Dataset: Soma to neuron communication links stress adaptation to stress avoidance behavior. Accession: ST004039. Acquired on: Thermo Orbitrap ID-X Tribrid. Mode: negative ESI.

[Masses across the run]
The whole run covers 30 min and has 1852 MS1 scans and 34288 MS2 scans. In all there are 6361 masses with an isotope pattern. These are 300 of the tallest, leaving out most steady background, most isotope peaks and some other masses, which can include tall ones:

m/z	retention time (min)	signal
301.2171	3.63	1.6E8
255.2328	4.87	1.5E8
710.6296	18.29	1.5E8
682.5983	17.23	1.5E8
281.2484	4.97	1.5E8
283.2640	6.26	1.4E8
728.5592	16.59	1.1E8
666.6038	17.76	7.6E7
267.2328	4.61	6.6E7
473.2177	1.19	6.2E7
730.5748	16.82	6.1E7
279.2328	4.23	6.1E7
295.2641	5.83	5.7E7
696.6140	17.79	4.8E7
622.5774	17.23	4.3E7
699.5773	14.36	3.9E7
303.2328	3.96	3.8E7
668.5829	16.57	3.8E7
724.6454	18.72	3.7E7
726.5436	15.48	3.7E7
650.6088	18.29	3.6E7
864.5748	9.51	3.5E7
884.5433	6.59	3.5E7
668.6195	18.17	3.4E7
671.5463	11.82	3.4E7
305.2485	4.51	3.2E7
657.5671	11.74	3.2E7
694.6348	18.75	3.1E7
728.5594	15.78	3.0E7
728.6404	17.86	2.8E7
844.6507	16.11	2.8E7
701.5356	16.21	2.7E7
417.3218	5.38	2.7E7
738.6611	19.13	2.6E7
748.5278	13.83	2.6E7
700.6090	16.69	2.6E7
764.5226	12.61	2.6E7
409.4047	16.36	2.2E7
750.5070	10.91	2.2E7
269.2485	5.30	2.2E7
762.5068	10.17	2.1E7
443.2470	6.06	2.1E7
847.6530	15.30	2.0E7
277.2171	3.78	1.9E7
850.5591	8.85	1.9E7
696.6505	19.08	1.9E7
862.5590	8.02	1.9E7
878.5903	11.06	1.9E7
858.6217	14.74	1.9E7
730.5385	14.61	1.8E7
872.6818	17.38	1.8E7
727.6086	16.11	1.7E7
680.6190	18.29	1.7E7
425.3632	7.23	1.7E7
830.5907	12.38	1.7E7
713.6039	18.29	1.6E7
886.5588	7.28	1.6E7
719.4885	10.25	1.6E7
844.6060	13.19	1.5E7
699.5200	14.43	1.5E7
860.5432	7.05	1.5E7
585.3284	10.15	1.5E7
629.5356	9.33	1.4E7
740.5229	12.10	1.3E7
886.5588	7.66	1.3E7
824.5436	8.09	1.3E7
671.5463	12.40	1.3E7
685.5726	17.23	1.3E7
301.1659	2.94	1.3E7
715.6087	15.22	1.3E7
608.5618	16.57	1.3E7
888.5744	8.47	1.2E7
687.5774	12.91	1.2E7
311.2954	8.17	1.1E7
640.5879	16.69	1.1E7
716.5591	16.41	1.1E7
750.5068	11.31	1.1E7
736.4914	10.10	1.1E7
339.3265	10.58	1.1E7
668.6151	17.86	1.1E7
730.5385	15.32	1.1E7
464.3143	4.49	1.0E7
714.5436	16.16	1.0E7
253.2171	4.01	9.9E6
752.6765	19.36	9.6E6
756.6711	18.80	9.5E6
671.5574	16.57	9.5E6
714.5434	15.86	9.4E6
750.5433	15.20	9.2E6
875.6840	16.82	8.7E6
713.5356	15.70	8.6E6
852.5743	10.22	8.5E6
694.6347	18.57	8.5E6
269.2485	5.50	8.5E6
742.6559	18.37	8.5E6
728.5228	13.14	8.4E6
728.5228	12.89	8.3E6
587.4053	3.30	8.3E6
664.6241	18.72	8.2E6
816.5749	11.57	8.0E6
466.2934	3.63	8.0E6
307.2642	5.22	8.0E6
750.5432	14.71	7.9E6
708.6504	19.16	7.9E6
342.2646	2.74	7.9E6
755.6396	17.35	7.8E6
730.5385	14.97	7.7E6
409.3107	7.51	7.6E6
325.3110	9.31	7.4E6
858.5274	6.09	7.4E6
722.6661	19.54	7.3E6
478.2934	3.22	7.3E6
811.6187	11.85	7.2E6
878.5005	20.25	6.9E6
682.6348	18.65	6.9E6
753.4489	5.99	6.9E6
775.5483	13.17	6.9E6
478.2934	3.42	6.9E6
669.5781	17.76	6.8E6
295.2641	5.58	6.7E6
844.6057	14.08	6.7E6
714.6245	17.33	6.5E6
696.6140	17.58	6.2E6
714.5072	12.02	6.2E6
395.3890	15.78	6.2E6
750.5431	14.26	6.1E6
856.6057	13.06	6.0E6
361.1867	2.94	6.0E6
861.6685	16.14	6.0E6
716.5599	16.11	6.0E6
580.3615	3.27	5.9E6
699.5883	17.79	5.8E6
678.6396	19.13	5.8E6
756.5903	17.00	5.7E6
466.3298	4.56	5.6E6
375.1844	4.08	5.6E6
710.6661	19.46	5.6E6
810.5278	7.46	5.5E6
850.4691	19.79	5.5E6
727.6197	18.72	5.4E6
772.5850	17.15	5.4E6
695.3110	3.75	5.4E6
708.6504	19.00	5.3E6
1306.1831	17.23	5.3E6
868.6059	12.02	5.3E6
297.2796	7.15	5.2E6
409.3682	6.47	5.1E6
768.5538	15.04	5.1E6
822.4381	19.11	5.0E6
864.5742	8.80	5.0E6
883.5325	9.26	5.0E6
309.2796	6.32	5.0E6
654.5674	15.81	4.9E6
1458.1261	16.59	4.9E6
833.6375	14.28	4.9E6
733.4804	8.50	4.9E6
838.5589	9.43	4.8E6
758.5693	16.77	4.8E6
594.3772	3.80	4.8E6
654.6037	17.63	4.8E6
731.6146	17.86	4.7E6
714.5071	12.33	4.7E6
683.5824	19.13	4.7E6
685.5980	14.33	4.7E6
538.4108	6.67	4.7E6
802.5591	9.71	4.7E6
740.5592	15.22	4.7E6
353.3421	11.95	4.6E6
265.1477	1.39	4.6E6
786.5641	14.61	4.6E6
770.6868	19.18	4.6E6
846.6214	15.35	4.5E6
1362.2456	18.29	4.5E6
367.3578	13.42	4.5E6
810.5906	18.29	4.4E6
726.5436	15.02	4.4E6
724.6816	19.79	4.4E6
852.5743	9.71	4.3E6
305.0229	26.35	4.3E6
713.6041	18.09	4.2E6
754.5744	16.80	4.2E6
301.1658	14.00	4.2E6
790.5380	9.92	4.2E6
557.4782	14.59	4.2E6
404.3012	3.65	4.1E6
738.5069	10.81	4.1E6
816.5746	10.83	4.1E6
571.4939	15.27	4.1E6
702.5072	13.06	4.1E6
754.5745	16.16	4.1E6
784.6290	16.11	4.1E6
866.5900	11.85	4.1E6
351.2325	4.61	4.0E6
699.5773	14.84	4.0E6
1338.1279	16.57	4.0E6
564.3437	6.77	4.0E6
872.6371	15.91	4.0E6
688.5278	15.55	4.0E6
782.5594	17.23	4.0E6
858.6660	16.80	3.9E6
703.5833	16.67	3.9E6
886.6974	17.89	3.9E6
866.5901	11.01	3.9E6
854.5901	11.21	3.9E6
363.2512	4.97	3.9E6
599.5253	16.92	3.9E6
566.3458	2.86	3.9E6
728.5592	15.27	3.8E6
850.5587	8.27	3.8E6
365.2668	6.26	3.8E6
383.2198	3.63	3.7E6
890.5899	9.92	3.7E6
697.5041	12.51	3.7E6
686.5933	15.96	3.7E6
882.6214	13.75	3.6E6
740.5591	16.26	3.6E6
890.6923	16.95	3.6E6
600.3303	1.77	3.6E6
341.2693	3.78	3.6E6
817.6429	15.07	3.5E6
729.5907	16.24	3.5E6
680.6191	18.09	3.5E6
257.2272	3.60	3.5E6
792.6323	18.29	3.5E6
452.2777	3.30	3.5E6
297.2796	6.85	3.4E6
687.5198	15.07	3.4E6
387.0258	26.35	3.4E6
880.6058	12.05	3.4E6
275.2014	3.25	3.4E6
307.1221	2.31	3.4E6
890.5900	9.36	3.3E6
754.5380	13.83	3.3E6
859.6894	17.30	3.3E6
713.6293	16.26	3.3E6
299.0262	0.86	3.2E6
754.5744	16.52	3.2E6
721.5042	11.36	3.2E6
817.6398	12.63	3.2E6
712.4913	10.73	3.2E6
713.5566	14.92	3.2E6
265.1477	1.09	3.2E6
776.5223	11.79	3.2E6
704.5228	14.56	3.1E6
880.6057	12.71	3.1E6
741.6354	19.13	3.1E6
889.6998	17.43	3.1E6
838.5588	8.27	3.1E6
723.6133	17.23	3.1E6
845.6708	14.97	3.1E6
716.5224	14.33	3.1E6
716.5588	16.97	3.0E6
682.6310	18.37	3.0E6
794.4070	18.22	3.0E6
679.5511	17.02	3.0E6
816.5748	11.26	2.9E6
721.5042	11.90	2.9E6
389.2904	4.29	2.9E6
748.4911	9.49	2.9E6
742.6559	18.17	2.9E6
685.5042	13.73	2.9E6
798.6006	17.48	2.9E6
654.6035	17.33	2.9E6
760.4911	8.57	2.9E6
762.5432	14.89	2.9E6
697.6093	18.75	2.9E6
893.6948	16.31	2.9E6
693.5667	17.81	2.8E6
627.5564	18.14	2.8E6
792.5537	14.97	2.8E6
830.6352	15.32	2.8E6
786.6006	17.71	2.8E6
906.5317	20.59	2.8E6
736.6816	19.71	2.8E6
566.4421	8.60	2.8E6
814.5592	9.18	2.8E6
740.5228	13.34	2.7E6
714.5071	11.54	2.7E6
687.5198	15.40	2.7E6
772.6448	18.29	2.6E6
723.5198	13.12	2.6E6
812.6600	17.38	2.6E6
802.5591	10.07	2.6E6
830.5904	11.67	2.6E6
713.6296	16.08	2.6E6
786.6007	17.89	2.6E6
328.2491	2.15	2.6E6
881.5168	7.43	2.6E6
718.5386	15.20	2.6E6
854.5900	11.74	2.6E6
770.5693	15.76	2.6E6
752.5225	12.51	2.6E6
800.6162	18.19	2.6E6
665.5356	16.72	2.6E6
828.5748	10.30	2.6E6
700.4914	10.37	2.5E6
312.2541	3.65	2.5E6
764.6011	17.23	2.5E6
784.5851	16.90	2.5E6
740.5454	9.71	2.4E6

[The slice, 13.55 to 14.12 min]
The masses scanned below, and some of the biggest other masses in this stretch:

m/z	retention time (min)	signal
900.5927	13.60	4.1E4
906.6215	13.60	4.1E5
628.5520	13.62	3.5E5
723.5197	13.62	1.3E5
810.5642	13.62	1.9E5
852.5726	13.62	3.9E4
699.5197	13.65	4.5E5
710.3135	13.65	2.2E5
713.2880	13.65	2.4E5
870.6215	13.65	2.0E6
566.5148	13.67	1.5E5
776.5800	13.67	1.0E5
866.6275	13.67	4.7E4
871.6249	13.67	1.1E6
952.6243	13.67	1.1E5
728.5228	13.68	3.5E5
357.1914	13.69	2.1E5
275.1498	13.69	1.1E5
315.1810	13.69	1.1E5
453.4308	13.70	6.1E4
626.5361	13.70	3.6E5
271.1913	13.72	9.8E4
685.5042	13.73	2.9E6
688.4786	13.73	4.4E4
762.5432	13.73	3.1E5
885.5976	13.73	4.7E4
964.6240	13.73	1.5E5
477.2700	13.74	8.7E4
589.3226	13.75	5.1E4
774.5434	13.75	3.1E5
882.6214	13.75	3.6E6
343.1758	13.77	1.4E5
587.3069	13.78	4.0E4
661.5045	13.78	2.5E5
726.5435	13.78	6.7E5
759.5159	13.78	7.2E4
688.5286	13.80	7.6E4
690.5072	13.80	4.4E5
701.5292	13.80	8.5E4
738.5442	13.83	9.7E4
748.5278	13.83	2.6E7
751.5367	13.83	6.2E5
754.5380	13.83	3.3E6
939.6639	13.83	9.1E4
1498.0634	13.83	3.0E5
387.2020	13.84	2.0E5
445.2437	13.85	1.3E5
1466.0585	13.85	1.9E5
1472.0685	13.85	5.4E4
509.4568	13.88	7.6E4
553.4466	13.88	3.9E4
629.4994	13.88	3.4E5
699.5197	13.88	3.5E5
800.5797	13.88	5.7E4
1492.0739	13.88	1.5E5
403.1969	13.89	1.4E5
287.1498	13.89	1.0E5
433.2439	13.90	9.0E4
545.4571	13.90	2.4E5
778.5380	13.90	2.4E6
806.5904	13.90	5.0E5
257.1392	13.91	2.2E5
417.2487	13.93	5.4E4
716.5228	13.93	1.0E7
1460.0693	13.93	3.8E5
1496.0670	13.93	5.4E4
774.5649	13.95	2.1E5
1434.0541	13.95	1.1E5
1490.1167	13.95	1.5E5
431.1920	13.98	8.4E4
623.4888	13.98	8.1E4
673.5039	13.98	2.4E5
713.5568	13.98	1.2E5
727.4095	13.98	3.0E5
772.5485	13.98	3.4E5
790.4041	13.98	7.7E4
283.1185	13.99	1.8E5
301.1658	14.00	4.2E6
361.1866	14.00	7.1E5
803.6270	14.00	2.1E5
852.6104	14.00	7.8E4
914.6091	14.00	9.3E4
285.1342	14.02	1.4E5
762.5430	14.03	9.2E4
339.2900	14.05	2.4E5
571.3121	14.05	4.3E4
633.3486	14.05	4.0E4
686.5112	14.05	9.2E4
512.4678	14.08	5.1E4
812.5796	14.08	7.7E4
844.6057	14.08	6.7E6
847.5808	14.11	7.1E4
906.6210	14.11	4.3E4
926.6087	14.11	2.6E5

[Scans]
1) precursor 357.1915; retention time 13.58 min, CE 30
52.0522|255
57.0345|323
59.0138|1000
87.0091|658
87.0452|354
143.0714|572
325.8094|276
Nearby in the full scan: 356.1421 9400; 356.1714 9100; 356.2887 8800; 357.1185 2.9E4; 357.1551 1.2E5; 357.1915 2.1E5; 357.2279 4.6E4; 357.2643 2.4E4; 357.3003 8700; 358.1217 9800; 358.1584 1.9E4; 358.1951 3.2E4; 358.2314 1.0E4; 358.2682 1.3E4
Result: Ion formula C18H29O7-; adduct and structure open.
Assigned peaks:
143.0714: C7H11O3-
87.0452: C4H7O2-
87.0091: C3H3O3-
59.0138: C2H3O2-
57.0345: C3H5O-

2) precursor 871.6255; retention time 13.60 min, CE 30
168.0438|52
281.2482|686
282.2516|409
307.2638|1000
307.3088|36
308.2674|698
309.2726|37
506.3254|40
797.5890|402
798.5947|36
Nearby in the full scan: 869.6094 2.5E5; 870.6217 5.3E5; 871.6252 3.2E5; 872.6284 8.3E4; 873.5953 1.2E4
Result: A weak lead: PC 38:3, C46H86NO8P, [M+CH3COO]-. The selected precursor is its M+1 isotope peak.

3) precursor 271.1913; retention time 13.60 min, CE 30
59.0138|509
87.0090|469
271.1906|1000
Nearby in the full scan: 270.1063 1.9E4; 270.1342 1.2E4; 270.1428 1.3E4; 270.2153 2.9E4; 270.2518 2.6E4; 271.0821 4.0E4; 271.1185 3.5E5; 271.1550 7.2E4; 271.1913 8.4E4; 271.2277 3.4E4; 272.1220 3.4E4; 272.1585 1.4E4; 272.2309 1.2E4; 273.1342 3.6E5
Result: Ion formula C15H27O4-; adduct and structure open.
Assigned peaks:
271.1906: C15H27O4- precursor
87.0090: C3H3O3- loss of C12H24O
59.0138: C2H3O2-

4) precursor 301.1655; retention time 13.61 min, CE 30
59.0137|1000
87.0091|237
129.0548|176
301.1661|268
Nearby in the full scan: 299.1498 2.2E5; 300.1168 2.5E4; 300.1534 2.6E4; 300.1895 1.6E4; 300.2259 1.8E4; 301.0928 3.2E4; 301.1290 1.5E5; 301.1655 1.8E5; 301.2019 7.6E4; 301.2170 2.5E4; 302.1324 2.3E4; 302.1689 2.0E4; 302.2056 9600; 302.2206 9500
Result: Ion formula C15H25O6-; adduct and structure open.
Assigned peaks:
301.1661: C15H25O6- precursor
129.0548: C6H9O3- loss of C9H16O3
87.0091: C3H3O3-
59.0137: C2H3O2-

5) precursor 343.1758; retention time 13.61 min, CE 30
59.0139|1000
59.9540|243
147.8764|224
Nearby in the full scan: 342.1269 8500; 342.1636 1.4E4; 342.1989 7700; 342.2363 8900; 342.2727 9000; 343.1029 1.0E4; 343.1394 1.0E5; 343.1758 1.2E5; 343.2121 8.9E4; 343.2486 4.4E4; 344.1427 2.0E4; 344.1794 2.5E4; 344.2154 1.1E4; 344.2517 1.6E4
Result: Ion formula C17H27O7-; adduct and structure open.
Assigned peaks:
59.0139: C2H3O2-

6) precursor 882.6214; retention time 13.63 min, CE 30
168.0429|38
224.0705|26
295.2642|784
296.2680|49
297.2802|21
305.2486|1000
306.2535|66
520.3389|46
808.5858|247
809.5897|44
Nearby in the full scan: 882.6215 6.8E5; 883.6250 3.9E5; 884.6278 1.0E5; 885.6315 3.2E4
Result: Level 3: PC 19:1_20:3 | C47H86NO8P | [M+CH3COO]-. Double-bond positions are not determined.
Assigned peaks:
808.5858: C46H83NO8P- loss of C3H6O2
305.2486: C20H33O2-
295.2642: C19H35O2-

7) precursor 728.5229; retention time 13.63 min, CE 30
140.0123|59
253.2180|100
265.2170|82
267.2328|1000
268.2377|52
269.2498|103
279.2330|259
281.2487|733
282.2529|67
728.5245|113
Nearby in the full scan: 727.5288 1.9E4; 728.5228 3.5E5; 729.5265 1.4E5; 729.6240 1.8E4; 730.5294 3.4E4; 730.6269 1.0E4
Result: Level 3: PE 17:1_18:1 | C40H76NO8P | [M-H]-. Double-bond positions are not determined.
Assigned peaks:
728.5245: C40H75NO8P- precursor
281.2487: C18H33O2-
279.2330: C18H31O2-
267.2328: C17H31O2-
265.2170: C17H29O2-
253.2180: C16H29O2-
140.0123: C2H7NO4P-

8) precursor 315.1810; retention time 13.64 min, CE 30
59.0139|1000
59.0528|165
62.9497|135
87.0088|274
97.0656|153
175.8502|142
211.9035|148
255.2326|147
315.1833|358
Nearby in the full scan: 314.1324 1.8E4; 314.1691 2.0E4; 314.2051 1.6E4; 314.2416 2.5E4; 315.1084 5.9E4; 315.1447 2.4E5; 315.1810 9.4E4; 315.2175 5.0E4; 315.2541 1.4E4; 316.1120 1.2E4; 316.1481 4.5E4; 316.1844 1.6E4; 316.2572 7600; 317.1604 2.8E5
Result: Ion formula C16H27O6-; adduct and structure open. A better scan would help confirm this. The spectrum may be mixed.
Assigned peaks:
315.1833: C16H27O6- precursor
97.0656: C6H9O-
87.0088: C3H3O3-
59.0139: C2H3O2-

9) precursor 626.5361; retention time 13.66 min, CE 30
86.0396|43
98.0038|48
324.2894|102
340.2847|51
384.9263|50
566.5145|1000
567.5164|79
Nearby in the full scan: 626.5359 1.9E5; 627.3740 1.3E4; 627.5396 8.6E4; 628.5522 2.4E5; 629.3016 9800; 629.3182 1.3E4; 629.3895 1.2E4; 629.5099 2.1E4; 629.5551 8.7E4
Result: Ion C37H72NO6-, likely [M+CH3COO]- of C35H69NO4; structure open.
Assigned peaks:
566.5145: C35H68NO4- loss of C2H4O2
340.2847: C20H38NO3-

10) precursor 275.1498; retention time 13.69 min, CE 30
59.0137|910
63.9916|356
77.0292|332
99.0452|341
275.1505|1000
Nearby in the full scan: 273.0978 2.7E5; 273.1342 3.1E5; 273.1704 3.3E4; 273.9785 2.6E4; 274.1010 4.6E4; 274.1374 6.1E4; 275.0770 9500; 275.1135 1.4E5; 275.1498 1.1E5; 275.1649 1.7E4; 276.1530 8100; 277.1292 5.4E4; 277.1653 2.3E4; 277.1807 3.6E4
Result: Best ion formula, uncertain: C13H23O6-. The spectrum may be mixed.
Assigned peaks:
275.1505: C13H23O6- precursor
99.0452: C5H7O2- loss of C8H16O4
59.0137: C2H3O2-

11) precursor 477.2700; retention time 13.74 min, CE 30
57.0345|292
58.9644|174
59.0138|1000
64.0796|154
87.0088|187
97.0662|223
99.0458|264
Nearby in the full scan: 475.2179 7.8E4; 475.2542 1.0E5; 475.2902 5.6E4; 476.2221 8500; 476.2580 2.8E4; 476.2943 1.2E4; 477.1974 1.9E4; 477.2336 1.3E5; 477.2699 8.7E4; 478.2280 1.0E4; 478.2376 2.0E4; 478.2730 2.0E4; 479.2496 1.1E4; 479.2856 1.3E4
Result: Ion formula C23H41O10-; adduct and structure open. Another ion of the same compound would help confirm this.
Assigned peaks:
99.0458: C5H7O2-
97.0662: C6H9O-
87.0088: C3H3O3-
59.0138: C2H3O2-
57.0345: C3H5O-

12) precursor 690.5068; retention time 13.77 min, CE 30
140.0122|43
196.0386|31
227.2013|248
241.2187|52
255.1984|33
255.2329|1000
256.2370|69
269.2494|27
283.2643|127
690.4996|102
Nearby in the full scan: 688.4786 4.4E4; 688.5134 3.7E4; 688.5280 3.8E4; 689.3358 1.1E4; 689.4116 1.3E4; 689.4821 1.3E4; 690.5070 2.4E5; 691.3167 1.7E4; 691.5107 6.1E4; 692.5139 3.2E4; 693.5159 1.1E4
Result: The fragments point to phosphatidylethanolamine: PE 16:0_16:0, C37H74NO8P, [M-H]-.
Assigned peaks:
690.4996: C37H73NO8P- precursor
283.2643: C18H35O2-
255.2329: C16H31O2-
227.2013: C14H27O2-
140.0122: C2H7NO4P-

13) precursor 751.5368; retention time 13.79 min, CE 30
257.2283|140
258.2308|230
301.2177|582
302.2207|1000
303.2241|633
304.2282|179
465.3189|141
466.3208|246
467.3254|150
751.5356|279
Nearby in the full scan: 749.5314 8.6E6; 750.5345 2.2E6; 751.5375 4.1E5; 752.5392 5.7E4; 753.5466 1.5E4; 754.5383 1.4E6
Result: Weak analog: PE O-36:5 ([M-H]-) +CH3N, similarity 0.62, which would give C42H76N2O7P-.

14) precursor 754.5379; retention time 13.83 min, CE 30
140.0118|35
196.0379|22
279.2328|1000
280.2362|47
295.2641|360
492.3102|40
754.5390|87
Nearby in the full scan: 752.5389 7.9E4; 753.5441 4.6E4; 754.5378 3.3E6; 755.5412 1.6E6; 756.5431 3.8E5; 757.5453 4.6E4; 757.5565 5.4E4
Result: The fragments point to phosphatidylethanolamine: PE 18:2_19:1, C42H78NO8P, [M-H]-. Double-bond positions are not determined.
Assigned peaks:
754.5390: C42H77NO8P- precursor
295.2641: C19H35O2-
279.2328: C18H31O2-

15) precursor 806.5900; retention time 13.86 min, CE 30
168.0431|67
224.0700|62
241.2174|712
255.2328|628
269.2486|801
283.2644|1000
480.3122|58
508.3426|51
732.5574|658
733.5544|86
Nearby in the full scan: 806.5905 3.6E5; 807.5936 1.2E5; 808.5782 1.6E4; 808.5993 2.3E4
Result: PC 33:0, C41H82NO8P, [M+CH3COO]-; phosphatidylcholine by its class-specific fragments. Only the total of carbons and double bonds is known.
Assigned peaks:
283.2644: C18H35O2-
269.2486: C17H33O2-
255.2328: C16H31O2-
241.2174: C15H29O2-
224.0700: C7H15NO5P-
168.0431: C4H11NO4P-

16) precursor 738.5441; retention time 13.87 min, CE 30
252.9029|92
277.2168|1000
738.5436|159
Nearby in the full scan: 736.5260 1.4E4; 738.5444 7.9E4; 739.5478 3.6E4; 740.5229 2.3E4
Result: Ion C42H77NO7P-, likely [M-H]- of C42H78NO7P; structure open. Class: Glycerophospholipids. A better scan would help confirm this.
Assigned peaks:
738.5436: C42H77NO7P- precursor
277.2168: C18H29O2-

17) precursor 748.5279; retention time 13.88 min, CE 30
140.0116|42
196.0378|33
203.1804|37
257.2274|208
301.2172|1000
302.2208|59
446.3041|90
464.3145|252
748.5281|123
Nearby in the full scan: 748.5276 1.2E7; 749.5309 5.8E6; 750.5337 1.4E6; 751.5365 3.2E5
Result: Ion formula C43H75NO7P-; adduct and structure open. Class: Glycerophospholipids.
Assigned peaks:
748.5281: C43H75NO7P- precursor
464.3145: C23H47NO6P-
446.3041: C23H45NO5P-
301.2172: C20H29O2-
257.2274: C19H29-
140.0116: C2H7NO4P-

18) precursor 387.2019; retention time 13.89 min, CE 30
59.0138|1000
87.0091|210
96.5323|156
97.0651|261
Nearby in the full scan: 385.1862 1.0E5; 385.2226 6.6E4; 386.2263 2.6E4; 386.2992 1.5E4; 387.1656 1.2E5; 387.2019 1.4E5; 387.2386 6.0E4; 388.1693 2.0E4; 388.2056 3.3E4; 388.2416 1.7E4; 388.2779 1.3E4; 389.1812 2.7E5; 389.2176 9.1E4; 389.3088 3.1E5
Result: Ion formula C19H31O8-; adduct and structure open. The spectrum may be mixed.
Assigned peaks:
97.0651: C6H9O-
87.0091: C3H3O3-
59.0138: C2H3O2-

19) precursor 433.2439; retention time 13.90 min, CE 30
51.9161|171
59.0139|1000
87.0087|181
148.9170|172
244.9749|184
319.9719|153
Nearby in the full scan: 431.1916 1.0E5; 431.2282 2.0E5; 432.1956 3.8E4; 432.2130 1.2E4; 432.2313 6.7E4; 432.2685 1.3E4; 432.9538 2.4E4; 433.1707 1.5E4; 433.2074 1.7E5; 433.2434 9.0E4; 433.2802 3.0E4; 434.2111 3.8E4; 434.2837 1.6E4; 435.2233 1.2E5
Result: Ion formula C21H37O9-; adduct and structure open. Another ion of the same compound would help confirm this.
Assigned peaks:
87.0087: C3H3O3-
59.0139: C2H3O2-

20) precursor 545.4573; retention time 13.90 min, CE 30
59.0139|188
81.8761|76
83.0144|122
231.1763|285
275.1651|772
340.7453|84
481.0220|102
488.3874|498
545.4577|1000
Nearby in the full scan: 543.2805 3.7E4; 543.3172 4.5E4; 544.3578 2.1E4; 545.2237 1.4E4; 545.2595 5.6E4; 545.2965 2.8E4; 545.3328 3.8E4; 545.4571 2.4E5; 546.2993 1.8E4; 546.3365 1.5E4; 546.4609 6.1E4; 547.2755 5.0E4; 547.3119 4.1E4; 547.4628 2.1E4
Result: Ion C35H61O4-, likely [M-H]- of C35H62O4; structure open.
Assigned peaks:
545.4577: C35H61O4- precursor
488.3874: C31H52O4-•
275.1651: C17H23O3-
231.1763: C16H23O-
83.0144: C4H3O2-
59.0139: C2H3O2-

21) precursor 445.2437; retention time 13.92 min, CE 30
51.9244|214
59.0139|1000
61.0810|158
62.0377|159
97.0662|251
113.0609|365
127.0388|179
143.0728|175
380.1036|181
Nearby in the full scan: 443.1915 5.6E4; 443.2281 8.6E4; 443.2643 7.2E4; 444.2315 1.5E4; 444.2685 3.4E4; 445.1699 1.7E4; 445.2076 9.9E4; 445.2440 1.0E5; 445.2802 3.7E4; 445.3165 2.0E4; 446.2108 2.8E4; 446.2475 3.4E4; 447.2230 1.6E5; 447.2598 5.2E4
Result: Ion formula C22H37O9-; adduct and structure open.
Assigned peaks:
113.0609: C6H9O2-
97.0662: C6H9O-
59.0139: C2H3O2-

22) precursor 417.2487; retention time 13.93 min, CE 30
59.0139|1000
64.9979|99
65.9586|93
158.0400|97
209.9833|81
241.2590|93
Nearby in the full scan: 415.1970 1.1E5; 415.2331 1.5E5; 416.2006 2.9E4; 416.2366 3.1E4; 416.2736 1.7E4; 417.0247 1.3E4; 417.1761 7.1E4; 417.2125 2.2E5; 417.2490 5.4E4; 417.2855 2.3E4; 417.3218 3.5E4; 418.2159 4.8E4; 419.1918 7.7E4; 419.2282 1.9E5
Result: Best ion formula, uncertain: C21H37O8-. The spectrum may be mixed.
Assigned peaks:
59.0139: C2H3O2-

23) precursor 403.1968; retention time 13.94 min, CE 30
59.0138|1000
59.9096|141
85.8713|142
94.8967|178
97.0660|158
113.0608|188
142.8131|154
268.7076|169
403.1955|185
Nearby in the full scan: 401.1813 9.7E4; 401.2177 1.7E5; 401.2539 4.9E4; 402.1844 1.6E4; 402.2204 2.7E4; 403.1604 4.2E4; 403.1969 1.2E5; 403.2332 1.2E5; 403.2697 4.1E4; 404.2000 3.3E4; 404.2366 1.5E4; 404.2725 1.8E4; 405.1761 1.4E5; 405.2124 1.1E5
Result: Best ion formula, uncertain: C19H31O9-. A better scan would help confirm this. The spectrum may be mixed.
Assigned peaks:
403.1955: C19H31O9- precursor
113.0608: C6H9O2-
97.0660: C6H9O-
59.0138: C2H3O2-

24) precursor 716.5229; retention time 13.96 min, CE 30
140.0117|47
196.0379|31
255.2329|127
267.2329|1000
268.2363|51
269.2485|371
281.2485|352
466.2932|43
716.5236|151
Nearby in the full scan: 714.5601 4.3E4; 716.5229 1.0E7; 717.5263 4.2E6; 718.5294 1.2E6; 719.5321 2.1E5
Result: Fragments are those of a phosphatidylethanolamine. Mass fits PE 34:1, C39H76NO8P, as [M-H]-.
Assigned peaks:
716.5236: C39H75NO8P- precursor
466.2932: C22H45NO7P-
281.2485: C18H33O2-
269.2485: C17H33O2-
267.2329: C17H31O2-
255.2329: C16H31O2-
140.0117: C2H7NO4P-

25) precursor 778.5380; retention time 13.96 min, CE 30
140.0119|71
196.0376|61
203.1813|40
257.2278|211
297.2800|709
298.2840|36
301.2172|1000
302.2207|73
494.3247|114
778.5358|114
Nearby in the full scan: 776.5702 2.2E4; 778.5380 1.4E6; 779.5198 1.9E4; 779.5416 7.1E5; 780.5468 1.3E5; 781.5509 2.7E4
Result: Fragments are those of a phosphatidylethanolamine. Mass fits PE 19:0_20:5, C44H78NO8P, as [M-H]-. Chain lengths come from the fragments; sn-positions and double-bond positions are open.
Assigned peaks:
778.5358: C44H77NO8P- precursor
494.3247: C24H49NO7P-
301.2172: C20H29O2-
297.2800: C19H37O2-
257.2278: C19H29-
196.0376: C5H11NO5P-
140.0119: C2H7NO4P-

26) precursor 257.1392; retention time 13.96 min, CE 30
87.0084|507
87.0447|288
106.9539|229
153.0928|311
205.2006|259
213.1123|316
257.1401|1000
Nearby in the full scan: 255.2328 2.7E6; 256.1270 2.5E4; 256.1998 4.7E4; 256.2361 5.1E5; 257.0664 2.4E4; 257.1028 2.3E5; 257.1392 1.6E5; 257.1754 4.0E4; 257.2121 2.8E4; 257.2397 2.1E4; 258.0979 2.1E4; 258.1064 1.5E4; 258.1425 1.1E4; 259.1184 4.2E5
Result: Ion formula C13H21O5-; adduct and structure open. A better scan would help confirm this. The spectrum may be mixed.
Assigned peaks:
257.1401: C13H21O5- precursor
213.1123: C11H17O4- loss of C2H4O
153.0928: C9H13O2- loss of C4H8O3
87.0447: C4H7O2- loss of C9H14O3
87.0084: C3H3O3- loss of C10H18O2

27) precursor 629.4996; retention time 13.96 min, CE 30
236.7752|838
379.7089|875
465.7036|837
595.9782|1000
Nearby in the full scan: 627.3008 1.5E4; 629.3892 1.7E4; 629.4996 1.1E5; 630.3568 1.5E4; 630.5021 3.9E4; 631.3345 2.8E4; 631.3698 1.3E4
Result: Reads as inorganic or metal-containing ion.

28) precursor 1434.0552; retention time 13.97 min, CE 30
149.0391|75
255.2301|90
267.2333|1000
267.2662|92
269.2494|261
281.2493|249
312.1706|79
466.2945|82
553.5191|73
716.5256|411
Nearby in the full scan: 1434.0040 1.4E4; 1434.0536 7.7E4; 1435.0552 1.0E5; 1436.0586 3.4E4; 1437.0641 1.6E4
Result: Comes out with scan 24, and together they fit one molecule, C39H76NO8P, as [M-H]- there and [2M-H]- here. That would make the ion C78H151N2O16P2-.
Assigned peaks:
466.2945: C22H45NO7P-
281.2493: C18H33O2-
269.2494: C17H33O2-
267.2333: C17H31O2-

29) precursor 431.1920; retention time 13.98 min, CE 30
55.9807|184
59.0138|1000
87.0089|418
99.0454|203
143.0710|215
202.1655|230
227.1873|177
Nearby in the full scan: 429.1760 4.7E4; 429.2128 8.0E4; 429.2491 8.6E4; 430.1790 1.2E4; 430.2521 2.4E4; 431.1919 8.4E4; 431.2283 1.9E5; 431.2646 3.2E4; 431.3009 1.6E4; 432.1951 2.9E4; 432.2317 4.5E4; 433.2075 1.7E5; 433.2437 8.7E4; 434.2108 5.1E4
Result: Best ion formula, uncertain: C20H31O10-. The spectrum may be mixed.
Assigned peaks:
143.0710: C7H11O3-
99.0454: C5H7O2-
87.0089: C3H3O3-
59.0138: C2H3O2-

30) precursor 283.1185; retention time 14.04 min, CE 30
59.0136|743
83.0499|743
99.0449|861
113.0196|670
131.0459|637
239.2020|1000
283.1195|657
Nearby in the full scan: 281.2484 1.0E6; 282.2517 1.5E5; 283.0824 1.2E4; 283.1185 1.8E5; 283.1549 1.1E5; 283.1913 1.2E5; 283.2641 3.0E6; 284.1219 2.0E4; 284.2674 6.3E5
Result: Best ion formula, uncertain: C14H19O6-. A better scan would help confirm this. The spectrum may be mixed.
Assigned peaks:
283.1195: C14H19O6- precursor
99.0449: C5H7O2- loss of C9H12O4
83.0499: C5H7O-
59.0136: C2H3O2-

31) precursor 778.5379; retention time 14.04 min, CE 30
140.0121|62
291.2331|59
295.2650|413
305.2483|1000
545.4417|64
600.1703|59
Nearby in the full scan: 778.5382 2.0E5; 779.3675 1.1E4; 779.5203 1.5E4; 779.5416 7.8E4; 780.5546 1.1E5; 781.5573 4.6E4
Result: Ion C44H77NO8P-, likely [M-H]- of C44H78NO8P; structure open. Class: Glycerophospholipids.
Assigned peaks:
305.2483: C20H33O2-
295.2650: C19H35O2-
291.2331: C19H31O2-
140.0121: C2H7NO4P-

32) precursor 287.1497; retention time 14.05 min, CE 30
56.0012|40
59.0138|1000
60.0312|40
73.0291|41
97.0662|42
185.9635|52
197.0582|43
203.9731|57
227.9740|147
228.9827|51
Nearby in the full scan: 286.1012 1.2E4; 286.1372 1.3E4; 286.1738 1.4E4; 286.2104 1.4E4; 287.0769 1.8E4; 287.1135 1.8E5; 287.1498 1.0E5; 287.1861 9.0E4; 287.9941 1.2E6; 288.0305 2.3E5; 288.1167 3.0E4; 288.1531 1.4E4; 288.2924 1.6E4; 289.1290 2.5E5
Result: Best ion formula, uncertain: C14H23O6-. The spectrum may be mixed.
Assigned peaks:
97.0662: C6H9O- loss of C8H14O5
73.0291: C3H5O2-
59.0138: C2H3O2-

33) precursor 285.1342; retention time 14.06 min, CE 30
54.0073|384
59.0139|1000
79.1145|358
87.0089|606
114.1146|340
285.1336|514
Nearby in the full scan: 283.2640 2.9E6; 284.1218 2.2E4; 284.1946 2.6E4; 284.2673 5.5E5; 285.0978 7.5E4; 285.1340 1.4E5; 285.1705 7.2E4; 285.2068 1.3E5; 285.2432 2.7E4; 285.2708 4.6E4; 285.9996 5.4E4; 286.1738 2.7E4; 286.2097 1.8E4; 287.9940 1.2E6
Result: Best ion formula, uncertain: C14H21O6-. The spectrum may be mixed.
Assigned peaks:
285.1336: C14H21O6- precursor
87.0089: C3H3O3- loss of C11H18O3
59.0139: C2H3O2-

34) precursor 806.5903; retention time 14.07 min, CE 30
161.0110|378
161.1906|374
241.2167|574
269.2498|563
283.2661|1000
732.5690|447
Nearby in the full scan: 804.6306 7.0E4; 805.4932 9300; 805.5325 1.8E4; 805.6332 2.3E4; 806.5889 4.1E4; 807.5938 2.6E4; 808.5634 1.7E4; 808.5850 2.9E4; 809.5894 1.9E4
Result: Ion formula C43H85NO10P-; adduct and structure open.

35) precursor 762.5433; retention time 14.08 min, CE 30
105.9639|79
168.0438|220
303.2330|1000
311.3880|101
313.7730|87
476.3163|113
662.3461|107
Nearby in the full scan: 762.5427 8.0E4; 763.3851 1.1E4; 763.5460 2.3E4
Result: Ion C44H77NO7P-, likely [M-H]- of C44H78NO7P; structure open.
Assigned peaks:
303.2330: C20H31O2-
168.0438: C4H11NO4P-

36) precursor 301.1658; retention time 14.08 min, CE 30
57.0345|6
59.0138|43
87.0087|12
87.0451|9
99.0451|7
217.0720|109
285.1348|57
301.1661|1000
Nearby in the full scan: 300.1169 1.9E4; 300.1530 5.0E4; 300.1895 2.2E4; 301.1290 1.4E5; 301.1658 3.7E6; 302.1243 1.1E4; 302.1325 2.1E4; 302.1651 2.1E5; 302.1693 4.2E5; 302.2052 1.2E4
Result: Ranked ion formulas (unconfirmed): C15H25O6- 0.69. Top candidate: [M-H]- of C15H26O6. Assuming C15H25O6-: fragments: 285.1348 C14H21O6-, 217.0720 C9H13O6-, 99.0451 C5H7O2-, 87.0451 C4H7O2-, 87.0087 C3H3O3-, 59.0138 C2H3O2-, 57.0345 C3H5O-.

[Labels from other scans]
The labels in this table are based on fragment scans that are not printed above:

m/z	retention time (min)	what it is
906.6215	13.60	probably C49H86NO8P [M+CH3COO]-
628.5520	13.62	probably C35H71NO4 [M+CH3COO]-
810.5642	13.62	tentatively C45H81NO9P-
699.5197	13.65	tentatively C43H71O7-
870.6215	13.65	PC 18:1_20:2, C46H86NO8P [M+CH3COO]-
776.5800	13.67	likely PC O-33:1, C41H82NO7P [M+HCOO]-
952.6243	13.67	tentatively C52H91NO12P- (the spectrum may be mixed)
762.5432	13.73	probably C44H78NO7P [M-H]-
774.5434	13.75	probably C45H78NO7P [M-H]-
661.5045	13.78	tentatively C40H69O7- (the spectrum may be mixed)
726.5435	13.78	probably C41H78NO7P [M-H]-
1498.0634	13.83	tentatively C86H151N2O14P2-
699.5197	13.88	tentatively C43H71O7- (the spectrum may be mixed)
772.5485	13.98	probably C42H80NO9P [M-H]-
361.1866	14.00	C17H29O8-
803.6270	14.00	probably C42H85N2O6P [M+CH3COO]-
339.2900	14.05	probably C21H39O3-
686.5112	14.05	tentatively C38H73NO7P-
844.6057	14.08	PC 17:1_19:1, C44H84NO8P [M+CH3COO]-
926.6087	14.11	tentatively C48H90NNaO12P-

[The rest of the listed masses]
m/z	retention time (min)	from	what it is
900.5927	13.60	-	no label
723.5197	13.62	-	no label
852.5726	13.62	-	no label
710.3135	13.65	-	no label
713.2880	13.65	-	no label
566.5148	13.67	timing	probably [M-H]- of the molecule that gives 626.5361 (C35H69NO4)
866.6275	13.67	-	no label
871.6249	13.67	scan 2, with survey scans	probably an isotope peak of 870.6215
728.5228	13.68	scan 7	PE 17:1_18:1, C40H76NO8P [M-H]-
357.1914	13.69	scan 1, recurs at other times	C18H29O7- (perhaps background, or a peak's tail)
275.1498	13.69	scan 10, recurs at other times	tentatively C13H23O6- (the spectrum may be mixed) (perhaps background, or a peak's tail)
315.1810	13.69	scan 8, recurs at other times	probably C16H27O6- (the spectrum may be mixed) (perhaps background, or a peak's tail)
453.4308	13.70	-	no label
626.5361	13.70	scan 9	probably C35H69NO4 [M+CH3COO]-
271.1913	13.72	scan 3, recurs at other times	C15H27O4- (perhaps background, or a peak's tail)
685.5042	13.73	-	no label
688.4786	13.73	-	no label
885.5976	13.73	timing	probably [M+NO3]- of the molecule that gives 882.6214 (PC 19:1_20:3)
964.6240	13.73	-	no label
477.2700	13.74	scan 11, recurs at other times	probably C23H41O10- (perhaps background, or a peak's tail)
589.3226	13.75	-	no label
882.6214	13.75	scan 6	PC 19:1_20:3, C47H86NO8P [M+CH3COO]-
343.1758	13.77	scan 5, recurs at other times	C17H27O7- (perhaps background, or a peak's tail)
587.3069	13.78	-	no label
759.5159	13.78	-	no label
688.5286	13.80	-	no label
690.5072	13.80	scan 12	PE 16:0_16:0, C37H74NO8P [M-H]-
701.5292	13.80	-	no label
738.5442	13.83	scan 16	probably C42H78NO7P [M-H]-
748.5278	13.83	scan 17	C43H75NO7P-
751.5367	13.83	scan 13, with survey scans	probably an isotope peak of 748.5278
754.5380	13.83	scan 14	PE 18:2_19:1, C42H78NO8P [M-H]-
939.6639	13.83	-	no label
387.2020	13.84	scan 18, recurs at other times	C19H31O8- (the spectrum may be mixed) (perhaps background, or a peak's tail)
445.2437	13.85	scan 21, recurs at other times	C22H37O9- (perhaps background, or a peak's tail)
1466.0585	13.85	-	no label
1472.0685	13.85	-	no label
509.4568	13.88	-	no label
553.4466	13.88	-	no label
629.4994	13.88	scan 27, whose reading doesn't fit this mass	no label
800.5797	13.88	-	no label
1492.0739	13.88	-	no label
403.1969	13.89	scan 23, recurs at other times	tentatively C19H31O9- (the spectrum may be mixed) (perhaps background, or a peak's tail)
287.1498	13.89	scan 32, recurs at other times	tentatively C14H23O6- (the spectrum may be mixed) (perhaps background, or a peak's tail)
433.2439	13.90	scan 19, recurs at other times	probably C21H37O9- (perhaps background, or a peak's tail)
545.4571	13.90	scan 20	probably C35H62O4 [M-H]-
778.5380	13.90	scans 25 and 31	PE 19:0_20:5, C44H78NO8P [M-H]-
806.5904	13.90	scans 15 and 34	PC 33:0, C41H82NO8P [M+CH3COO]-
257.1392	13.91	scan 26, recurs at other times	probably C13H21O5- (the spectrum may be mixed) (perhaps background, or a peak's tail)
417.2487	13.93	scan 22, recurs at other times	tentatively C21H37O8- (the spectrum may be mixed) (perhaps background, or a peak's tail)
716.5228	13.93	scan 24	PE 34:1, C39H76NO8P [M-H]-
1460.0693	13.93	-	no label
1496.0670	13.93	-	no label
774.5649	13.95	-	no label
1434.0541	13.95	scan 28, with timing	probably [2M-H]- of the molecule that gives 716.5228 (PE 34:1)
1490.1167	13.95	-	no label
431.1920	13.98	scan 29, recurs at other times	tentatively C20H31O10- (the spectrum may be mixed) (perhaps background, or a peak's tail)
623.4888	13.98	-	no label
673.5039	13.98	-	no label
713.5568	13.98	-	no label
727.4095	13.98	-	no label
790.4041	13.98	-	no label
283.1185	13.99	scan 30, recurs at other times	tentatively C14H19O6- (the spectrum may be mixed) (perhaps background, or a peak's tail)
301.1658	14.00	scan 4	C15H25O6-
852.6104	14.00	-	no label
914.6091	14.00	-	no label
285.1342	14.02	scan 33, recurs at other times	tentatively C14H21O6- (the spectrum may be mixed) (perhaps background, or a peak's tail)
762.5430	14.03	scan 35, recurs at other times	probably C44H78NO7P [M-H]- (perhaps background, or a peak's tail)
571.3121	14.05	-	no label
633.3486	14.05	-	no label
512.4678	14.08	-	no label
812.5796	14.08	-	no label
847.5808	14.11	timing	probably [M+NO3]- of the molecule that gives 844.6057 (PC 17:1_19:1)
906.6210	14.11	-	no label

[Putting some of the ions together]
- At 13.70 min, 2 masses probably come from one molecule, C35H69NO4: 626.5361 [M+CH3COO]- and 566.5148 [M-H]-.
- At 13.75 min, 2 masses probably come from one molecule, PC 19:1_20:3 (C47H86NO8P): 882.6214 [M+CH3COO]- and 885.5976 [M+NO3]-.
- At 13.93 min, 2 masses probably come from one molecule, PE 34:1 (C39H76NO8P): 716.5228 [M-H]- and 1434.0541 [2M-H]-.
- At 14.08 min, 2 masses probably come from one molecule, PC 17:1_19:1 (C44H84NO8P): 844.6057 [M+CH3COO]- and 847.5808 [M+NO3]-.